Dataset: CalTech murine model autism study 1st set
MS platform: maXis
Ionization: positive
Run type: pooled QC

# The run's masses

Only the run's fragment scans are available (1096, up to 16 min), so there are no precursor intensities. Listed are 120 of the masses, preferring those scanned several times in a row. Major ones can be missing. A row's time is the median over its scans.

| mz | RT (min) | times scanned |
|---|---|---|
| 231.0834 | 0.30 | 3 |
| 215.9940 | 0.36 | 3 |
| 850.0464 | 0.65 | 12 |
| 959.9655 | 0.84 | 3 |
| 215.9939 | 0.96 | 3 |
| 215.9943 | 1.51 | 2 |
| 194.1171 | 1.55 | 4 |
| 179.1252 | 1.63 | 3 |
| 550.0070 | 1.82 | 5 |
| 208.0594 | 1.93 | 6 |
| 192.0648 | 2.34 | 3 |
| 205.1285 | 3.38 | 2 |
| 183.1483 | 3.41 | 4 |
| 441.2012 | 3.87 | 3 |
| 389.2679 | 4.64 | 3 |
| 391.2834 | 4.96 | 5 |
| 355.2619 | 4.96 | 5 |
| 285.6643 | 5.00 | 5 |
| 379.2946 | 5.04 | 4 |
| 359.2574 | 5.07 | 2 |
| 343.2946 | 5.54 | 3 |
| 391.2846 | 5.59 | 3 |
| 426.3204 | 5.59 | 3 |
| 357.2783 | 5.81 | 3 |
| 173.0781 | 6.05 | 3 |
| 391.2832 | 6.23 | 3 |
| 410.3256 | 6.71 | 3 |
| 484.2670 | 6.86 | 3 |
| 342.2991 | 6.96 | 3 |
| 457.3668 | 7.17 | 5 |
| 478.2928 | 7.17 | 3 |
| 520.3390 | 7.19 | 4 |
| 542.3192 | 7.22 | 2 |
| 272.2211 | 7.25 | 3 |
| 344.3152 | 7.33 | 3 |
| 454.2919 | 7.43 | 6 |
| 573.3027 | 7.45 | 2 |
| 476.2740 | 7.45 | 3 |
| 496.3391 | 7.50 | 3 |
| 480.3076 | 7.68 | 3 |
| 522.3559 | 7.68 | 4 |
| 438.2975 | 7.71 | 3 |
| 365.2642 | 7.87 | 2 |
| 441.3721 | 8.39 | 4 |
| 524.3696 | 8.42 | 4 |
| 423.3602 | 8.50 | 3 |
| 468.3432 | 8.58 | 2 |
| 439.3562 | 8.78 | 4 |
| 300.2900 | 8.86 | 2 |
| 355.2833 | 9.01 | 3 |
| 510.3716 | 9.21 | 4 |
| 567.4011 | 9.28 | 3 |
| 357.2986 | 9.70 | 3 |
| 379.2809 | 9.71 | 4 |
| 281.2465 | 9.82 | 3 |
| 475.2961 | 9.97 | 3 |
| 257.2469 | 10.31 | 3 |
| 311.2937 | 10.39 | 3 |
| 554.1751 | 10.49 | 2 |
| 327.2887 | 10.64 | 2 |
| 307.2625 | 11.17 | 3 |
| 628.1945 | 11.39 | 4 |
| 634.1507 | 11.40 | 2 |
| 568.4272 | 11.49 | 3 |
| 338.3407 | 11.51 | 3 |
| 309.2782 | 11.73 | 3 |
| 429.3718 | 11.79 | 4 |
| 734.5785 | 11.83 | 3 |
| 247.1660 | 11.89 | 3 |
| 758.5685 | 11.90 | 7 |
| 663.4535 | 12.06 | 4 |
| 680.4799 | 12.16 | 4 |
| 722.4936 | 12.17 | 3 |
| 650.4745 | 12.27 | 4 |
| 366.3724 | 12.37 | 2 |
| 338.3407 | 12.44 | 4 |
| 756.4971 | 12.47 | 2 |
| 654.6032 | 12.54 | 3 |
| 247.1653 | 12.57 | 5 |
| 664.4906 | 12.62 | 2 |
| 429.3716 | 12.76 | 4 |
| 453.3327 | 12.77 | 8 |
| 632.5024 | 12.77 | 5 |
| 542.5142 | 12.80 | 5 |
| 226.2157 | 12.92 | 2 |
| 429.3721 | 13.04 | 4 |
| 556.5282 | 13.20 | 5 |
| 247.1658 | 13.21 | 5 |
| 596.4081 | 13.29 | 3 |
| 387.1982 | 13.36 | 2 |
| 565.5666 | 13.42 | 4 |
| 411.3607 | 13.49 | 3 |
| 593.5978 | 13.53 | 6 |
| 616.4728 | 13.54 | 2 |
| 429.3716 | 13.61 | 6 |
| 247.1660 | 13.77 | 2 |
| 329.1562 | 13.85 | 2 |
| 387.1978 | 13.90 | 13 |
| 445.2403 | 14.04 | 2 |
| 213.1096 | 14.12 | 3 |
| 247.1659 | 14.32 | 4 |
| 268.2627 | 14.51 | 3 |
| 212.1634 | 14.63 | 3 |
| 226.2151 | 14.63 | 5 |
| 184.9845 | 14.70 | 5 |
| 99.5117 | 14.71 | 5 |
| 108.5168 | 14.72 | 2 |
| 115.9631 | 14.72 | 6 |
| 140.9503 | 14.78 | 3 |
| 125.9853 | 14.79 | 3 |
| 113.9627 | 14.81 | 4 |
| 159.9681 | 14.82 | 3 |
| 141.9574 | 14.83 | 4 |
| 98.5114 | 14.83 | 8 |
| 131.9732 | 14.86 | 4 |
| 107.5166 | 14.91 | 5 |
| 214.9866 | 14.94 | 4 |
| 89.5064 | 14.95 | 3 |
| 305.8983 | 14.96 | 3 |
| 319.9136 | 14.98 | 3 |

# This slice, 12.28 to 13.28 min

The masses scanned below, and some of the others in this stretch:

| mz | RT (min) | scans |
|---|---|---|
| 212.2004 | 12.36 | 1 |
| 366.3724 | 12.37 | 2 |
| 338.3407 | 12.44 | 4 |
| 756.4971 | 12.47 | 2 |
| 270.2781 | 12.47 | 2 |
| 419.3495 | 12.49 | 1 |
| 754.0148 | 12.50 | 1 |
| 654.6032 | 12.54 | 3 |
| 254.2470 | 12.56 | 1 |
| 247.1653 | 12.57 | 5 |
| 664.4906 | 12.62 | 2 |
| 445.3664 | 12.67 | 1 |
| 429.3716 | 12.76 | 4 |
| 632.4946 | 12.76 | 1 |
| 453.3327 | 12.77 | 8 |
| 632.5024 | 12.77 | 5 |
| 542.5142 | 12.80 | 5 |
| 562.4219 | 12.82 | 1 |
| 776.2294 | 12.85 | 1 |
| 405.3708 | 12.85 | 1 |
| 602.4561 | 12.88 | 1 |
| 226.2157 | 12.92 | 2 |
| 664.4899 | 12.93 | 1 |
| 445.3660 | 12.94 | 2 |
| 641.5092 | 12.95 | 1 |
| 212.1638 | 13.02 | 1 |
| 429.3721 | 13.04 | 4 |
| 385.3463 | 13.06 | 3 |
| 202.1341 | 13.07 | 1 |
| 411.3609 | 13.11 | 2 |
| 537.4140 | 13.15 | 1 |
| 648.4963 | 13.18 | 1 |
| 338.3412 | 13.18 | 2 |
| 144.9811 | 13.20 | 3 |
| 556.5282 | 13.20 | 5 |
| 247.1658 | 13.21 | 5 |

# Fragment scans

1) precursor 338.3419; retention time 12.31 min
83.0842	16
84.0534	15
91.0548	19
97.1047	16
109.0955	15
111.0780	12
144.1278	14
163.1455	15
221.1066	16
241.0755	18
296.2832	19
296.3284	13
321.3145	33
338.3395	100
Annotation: Ion formula probably C22H44NO+.

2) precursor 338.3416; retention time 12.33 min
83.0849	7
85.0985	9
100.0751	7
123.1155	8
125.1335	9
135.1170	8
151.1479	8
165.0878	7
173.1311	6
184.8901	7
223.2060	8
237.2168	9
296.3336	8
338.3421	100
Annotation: Ion formula probably C22H44NO+.

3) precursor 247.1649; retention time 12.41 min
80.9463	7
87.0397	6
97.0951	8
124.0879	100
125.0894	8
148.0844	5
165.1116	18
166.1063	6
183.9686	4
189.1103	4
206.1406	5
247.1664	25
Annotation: Composition C12H19N6+; not identified further. A better scan would help confirm this.

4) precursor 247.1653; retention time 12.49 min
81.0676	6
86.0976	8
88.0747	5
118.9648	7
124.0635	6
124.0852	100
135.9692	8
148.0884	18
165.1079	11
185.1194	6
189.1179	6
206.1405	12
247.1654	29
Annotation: Ion formula probably C12H19N6+. A better scan would help confirm this. Much of the strong signal is not assigned to this ion.

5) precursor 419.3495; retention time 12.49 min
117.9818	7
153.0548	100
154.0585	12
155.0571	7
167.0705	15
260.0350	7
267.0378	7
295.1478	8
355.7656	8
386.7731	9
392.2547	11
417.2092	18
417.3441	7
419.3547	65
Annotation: No formula scored well. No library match.

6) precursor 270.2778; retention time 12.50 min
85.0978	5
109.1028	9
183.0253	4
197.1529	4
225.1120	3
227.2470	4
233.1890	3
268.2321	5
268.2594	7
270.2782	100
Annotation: Ion formula probably C17H36NO+. A better scan would help confirm this.

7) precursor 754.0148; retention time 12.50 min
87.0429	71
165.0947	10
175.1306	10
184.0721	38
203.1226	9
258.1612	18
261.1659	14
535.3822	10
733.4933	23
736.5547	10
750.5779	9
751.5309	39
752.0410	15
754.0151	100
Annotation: No formula scored well. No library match.

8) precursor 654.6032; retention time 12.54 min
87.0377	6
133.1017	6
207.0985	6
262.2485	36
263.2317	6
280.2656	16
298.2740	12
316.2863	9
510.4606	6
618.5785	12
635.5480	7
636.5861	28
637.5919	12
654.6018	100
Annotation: Ion formula probably C40H80NO5+.

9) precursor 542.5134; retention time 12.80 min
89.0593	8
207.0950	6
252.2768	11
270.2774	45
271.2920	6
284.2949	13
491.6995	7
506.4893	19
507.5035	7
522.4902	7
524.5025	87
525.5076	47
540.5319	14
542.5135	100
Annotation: Likely formula C33H67NO4 ([M+H]+, ion C33H68NO4+). Estimated probability 0.73.
Fragment ions:
  542.5135 C33H68NO4+ precursor
  524.5025 C33H66NO3+
  506.4893 C33H64NO2+
  284.2949 C18H38NO+
  270.2774 C17H36NO+

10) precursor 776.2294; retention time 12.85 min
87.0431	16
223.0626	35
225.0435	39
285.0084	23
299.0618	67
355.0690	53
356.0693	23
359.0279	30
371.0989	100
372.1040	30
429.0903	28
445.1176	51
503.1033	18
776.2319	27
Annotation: Likely siloxane background ion. A better scan would help confirm this. Estimated probability 0.91.

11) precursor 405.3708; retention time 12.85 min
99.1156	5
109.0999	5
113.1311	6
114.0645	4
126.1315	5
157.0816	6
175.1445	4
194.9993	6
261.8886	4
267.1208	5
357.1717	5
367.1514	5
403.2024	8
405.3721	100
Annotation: No formula scored well. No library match.

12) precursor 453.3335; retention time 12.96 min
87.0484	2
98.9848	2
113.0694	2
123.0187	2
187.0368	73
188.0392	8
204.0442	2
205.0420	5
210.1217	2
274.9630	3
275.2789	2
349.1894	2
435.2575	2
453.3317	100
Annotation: Ion formula probably C28H46NaO3+. Another ion of the same compound would help confirm this. Estimated probability 0.78.
Fragment ions:
  453.3317 C28H46NaO3+ precursor
  187.0368 C9H8NaO3+

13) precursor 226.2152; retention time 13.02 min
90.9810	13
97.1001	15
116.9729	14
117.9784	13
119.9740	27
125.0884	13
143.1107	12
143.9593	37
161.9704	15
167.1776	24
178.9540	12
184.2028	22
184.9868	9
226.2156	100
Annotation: No formula scored well. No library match.

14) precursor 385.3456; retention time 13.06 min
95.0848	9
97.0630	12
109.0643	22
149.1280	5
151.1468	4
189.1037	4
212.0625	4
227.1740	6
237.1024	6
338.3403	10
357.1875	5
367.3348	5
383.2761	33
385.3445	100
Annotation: Ion formula probably C27H45O+.

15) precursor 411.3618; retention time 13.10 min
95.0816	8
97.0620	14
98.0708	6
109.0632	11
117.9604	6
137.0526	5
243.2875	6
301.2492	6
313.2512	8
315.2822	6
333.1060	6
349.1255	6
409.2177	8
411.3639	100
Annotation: Ion formula probably C29H47O+.

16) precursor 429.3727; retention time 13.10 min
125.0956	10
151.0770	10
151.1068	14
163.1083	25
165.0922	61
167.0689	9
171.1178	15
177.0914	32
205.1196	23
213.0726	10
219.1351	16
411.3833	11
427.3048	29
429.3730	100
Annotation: Ion formula probably C29H49O2+. A better scan would help confirm this.

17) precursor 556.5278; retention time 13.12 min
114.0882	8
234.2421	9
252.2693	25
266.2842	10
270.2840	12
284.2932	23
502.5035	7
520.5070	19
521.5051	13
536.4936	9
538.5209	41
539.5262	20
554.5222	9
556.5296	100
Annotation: Likely formula C34H69NO4 ([M+H]+, ion C34H70NO4+).

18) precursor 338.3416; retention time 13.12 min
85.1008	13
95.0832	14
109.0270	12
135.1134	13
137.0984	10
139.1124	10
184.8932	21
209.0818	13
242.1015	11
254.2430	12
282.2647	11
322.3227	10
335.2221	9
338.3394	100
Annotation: Ion formula probably C22H44NO+. A better scan would help confirm this.

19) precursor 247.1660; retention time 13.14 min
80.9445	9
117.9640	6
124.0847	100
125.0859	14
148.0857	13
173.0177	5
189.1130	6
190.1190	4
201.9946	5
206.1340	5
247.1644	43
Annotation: Ion formula probably C12H19N6+. A better scan would help confirm this. Much of the strong signal is not assigned to this ion.

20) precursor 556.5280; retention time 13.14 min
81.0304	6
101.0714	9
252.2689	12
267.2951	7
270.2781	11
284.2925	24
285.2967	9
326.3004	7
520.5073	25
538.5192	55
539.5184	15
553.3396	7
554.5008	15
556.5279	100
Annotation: Tentatively the lipid Cer 34:0;O3 (C34H69NO4, [M+H]+). Estimated probability 0.58.
Fragment ions:
  556.5279 C34H70NO4+ precursor
  538.5192 C34H68NO3+
  520.5073 C34H66NO2+
  284.2925 C18H38NO+
  270.2781 C17H36NO+
  252.2689 C17H34N+

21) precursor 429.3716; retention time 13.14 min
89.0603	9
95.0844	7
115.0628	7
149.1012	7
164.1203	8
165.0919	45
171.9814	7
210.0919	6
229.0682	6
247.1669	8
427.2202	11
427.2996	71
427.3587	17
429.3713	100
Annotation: Ion formula probably C29H49O2+.

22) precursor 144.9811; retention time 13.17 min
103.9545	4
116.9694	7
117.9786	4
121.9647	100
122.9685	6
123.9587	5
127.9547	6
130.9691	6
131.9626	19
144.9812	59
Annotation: Likely inorganic or metal-containing ion. Estimated probability 0.80.

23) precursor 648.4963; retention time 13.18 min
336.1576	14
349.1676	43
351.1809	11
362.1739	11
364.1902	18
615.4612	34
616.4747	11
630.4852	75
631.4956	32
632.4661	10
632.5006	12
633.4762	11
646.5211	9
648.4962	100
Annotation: Ion formula probably C42H66NO4+. Estimated probability 0.57.
Fragment ions:
  648.4962 C42H66NO4+ precursor
  633.4762 C41H63NO4+•
  632.4661 C41H62NO4+
  631.4956 C42H65NO3+•
  630.4852 C42H64NO3+
  616.4747 C41H62NO3+
  615.4612 C41H61NO3+•
  364.1902 C23H26NO3+
  351.1809 C22H25NO3+•
  349.1676 C22H23NO3+•
  336.1576 C21H22NO3+

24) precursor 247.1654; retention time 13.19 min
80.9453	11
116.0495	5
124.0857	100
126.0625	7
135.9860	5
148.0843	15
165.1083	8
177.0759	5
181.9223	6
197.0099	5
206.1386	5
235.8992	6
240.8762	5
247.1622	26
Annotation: Ion formula probably C12H19N6+. A better scan would help confirm this. Estimated probability 0.88.
Fragment ions:
  206.1386 C10H16N5+
  124.0857 C6H10N3+
  116.0495 C8H6N+

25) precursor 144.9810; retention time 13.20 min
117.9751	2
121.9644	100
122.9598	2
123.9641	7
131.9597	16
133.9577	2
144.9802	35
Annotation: Likely inorganic or metal-containing ion. Estimated probability 0.80.

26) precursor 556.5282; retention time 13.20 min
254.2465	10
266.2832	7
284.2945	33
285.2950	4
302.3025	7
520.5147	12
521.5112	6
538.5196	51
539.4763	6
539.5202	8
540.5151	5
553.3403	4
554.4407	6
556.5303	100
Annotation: Likely the lipid Cer 34:0;O3 (C34H69NO4, [M+H]+). Estimated probability 0.82.
Fragment ions:
  556.5303 C34H70NO4+ precursor
  538.5196 C34H68NO3+
  302.3025 C18H40NO2+
  284.2945 C18H38NO+
  266.2832 C18H36N+
  254.2465 C16H32NO+

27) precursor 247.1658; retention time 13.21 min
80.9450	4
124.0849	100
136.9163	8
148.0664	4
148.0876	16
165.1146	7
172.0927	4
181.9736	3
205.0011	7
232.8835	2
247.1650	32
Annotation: Ion formula probably C12H19N6+. A better scan would help confirm this. Much of the strong signal is not assigned to this ion.

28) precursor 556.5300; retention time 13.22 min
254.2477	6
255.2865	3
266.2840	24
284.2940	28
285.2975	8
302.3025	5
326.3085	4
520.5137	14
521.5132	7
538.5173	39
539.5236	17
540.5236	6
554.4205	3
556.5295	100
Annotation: Likely the lipid Cer 34:0;O3 (C34H69NO4, [M+H]+). Estimated probability 0.84.
Fragment ions:
  556.5295 C34H70NO4+ precursor
  538.5173 C34H68NO3+
  302.3025 C18H40NO2+
  284.2940 C18H38NO+
  266.2840 C18H36N+
  254.2477 C16H32NO+

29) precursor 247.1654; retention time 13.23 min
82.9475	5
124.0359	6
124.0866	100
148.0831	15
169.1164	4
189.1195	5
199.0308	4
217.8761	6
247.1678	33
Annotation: Composition C12H19N6+; not identified further. A better scan would help confirm this. Estimated probability 0.93.
Fragment ions:
  247.1678 C12H19N6+ precursor
  124.0866 C6H10N3+

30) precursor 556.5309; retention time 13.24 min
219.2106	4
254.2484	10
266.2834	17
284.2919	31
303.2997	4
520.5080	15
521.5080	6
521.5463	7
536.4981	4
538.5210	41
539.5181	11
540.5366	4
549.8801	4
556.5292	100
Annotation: Tentatively the lipid Cer 34:0;O3 (C34H69NO4, [M+H]+). Estimated probability 0.58.
Fragment ions:
  556.5292 C34H70NO4+ precursor
  538.5210 C34H68NO3+
  520.5080 C34H66NO2+
  284.2919 C18H38NO+
  266.2834 C18H36N+
  254.2484 C16H32NO+
  219.2106 C16H27+

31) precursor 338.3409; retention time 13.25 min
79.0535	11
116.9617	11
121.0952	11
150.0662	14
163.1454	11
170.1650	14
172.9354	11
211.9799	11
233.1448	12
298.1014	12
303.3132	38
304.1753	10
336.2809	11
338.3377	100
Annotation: Ion formula probably C22H44NO+. A better scan would help confirm this.

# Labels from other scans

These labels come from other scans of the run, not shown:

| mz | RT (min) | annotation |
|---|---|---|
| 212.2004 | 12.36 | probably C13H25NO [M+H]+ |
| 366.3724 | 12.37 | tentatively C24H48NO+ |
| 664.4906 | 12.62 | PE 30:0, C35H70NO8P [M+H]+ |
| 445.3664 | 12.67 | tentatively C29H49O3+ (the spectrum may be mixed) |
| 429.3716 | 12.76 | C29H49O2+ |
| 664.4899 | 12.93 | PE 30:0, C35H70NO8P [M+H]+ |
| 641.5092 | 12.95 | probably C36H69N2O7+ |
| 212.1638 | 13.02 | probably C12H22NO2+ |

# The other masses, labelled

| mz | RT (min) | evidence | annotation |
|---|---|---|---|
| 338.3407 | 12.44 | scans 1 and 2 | tentatively C22H44NO+ |
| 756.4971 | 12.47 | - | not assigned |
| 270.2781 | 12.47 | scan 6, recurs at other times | tentatively C17H36NO+ (perhaps background, or a peak's tail) |
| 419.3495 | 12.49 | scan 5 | not assigned |
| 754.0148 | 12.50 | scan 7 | not assigned |
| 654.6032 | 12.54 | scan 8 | tentatively C40H80NO5+ |
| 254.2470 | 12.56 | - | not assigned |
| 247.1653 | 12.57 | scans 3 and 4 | probably C12H19N6+ |
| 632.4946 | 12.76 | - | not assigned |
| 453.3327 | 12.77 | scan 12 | tentatively C28H46NaO3+ |
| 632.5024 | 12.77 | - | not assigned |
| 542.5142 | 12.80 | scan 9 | probably C33H67NO4 [M+H]+ |
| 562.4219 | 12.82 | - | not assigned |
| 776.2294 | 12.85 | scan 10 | probably a siloxane background ion |
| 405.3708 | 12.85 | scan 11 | not assigned |
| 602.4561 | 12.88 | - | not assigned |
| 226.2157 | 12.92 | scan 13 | not assigned |
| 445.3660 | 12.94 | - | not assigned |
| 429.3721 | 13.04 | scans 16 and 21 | tentatively C29H49O2+ |
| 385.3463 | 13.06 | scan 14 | tentatively C27H45O+ |
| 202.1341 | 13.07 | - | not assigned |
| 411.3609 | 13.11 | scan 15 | tentatively C29H47O+ |
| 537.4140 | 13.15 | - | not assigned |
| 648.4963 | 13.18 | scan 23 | tentatively C42H66NO4+ |
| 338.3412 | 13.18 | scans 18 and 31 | tentatively C22H44NO+ |
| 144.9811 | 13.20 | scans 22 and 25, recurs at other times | probably an inorganic or metal-containing ion (perhaps background, or a peak's tail) |
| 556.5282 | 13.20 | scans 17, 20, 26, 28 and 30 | likely Cer 34:0;O3, C34H69NO4 [M+H]+ |
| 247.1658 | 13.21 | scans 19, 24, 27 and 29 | tentatively C12H19N6+ (the spectrum may be mixed) |